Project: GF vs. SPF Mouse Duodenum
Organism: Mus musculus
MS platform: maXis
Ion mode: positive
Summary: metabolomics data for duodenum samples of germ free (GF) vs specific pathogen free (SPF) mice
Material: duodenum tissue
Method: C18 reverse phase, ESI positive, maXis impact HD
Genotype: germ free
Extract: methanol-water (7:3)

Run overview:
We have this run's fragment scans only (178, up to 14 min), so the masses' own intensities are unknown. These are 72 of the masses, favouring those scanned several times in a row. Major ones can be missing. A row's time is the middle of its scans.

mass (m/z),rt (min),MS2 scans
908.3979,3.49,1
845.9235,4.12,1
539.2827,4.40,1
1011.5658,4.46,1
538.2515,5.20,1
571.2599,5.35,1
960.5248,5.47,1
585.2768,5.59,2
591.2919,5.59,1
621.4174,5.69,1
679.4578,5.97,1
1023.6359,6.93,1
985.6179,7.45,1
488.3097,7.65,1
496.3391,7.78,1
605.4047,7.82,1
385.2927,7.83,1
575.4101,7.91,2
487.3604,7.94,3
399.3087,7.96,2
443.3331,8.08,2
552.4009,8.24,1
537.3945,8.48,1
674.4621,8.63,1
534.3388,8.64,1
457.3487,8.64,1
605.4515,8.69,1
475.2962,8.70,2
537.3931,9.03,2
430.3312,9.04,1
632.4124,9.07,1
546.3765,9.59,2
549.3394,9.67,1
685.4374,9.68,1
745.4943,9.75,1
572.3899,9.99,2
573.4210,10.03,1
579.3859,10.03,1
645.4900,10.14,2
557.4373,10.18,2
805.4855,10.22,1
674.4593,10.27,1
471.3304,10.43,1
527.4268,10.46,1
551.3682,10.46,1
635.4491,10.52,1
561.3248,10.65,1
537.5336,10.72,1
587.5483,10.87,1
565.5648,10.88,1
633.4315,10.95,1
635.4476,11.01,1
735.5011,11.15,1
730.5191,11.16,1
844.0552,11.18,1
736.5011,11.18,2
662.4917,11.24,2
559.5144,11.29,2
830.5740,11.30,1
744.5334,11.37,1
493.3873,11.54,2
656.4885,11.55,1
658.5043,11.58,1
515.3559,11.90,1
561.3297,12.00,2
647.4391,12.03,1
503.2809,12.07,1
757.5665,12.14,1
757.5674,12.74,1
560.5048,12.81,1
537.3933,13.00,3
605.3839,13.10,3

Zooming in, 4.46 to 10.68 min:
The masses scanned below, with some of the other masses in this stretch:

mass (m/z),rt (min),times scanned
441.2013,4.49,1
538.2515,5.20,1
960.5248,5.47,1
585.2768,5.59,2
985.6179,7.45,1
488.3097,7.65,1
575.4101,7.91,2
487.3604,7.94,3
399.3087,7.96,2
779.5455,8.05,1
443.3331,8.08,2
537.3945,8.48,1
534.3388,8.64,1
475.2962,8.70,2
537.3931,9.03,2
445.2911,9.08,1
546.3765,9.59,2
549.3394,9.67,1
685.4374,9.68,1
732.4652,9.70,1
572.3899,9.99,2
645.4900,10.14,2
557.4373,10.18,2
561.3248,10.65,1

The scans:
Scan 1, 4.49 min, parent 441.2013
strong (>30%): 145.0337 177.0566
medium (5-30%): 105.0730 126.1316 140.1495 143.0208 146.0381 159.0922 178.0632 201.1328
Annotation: Tentatively Diferuloyl putrescine, COc1cc(C=CC(=O)NCCCCNC(=O)C=Cc2ccc(O)c(OC)c2)ccc1O or a related isomer (C24H28N2O6, [M+H]+).
Annotated peaks:
- 143.0208 C5H5NO4+•
- 159.0922 C10H11N2+
- 177.0566 C13H7N+•
- 178.0632 C10H10O3+•
Possible structures for C24H28N2O6 [M+H]+ (probability):
- Diferuloyl putrescine, COc1cc(C=CC(=O)NCCCCNC(=O)C=Cc2ccc(O)c(OC)c2)ccc1O: 42%
- something else: 58%

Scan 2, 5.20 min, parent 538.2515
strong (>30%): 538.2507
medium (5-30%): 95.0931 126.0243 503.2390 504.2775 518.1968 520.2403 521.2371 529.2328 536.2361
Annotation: Neutral losses: H2O to 520.2403. No confident formula. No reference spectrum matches.

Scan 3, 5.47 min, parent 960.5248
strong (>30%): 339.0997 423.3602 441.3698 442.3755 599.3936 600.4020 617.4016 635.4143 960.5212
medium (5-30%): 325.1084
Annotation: No confident formula. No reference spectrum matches.

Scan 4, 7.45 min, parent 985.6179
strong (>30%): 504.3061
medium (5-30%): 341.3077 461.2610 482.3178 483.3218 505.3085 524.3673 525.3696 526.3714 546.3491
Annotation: Best ion formula, uncertain: C46H96N2NaO14P2+. This scan alone may not settle the call.

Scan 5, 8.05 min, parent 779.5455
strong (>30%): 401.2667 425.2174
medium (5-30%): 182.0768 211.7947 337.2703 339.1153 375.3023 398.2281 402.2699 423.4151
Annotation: Best ion formula, uncertain: C46H76NaO8+. This scan alone may not settle the call.
Annotated peaks:
- 337.2703 C19H38NaO3+
- 425.2174 C22H33O8+

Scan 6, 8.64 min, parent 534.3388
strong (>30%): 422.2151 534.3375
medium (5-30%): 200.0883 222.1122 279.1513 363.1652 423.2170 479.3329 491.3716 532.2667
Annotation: No confident formula. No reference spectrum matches.

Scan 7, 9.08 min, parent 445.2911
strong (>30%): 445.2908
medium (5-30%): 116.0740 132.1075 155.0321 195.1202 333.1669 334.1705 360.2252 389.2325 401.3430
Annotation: Best ion formula, uncertain: C25H42NaO5+. This ion alone may not settle the call.

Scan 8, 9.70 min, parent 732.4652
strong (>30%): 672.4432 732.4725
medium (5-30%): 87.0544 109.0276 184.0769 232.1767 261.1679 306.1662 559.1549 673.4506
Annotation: Neutral losses: C2H4O2 to 672.4432. No confident formula. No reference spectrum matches.

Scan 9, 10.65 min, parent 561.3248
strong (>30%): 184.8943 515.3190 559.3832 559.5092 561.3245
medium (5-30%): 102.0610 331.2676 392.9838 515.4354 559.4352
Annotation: Neutral losses: CH2O2 to 515.3190. No confident formula. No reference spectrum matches.

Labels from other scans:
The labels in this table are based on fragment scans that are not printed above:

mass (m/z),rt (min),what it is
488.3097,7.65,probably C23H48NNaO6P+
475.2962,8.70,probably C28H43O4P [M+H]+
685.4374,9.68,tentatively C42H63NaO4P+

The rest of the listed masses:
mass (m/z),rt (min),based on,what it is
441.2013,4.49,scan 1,"tentatively Diferuloyl putrescine or an isomer, C24H28N2O6 [M+H]+"
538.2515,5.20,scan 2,no label
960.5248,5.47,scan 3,no label
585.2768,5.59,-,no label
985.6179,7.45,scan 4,tentatively C46H96N2NaO14P2+
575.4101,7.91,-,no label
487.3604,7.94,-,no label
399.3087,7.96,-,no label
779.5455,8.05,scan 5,tentatively C46H76NaO8+
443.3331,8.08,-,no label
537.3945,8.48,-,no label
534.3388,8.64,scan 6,no label
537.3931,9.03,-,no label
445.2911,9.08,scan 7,tentatively C25H42NaO5+
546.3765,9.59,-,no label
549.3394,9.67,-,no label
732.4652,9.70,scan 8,no label
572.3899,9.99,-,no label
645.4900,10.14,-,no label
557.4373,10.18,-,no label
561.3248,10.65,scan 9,no label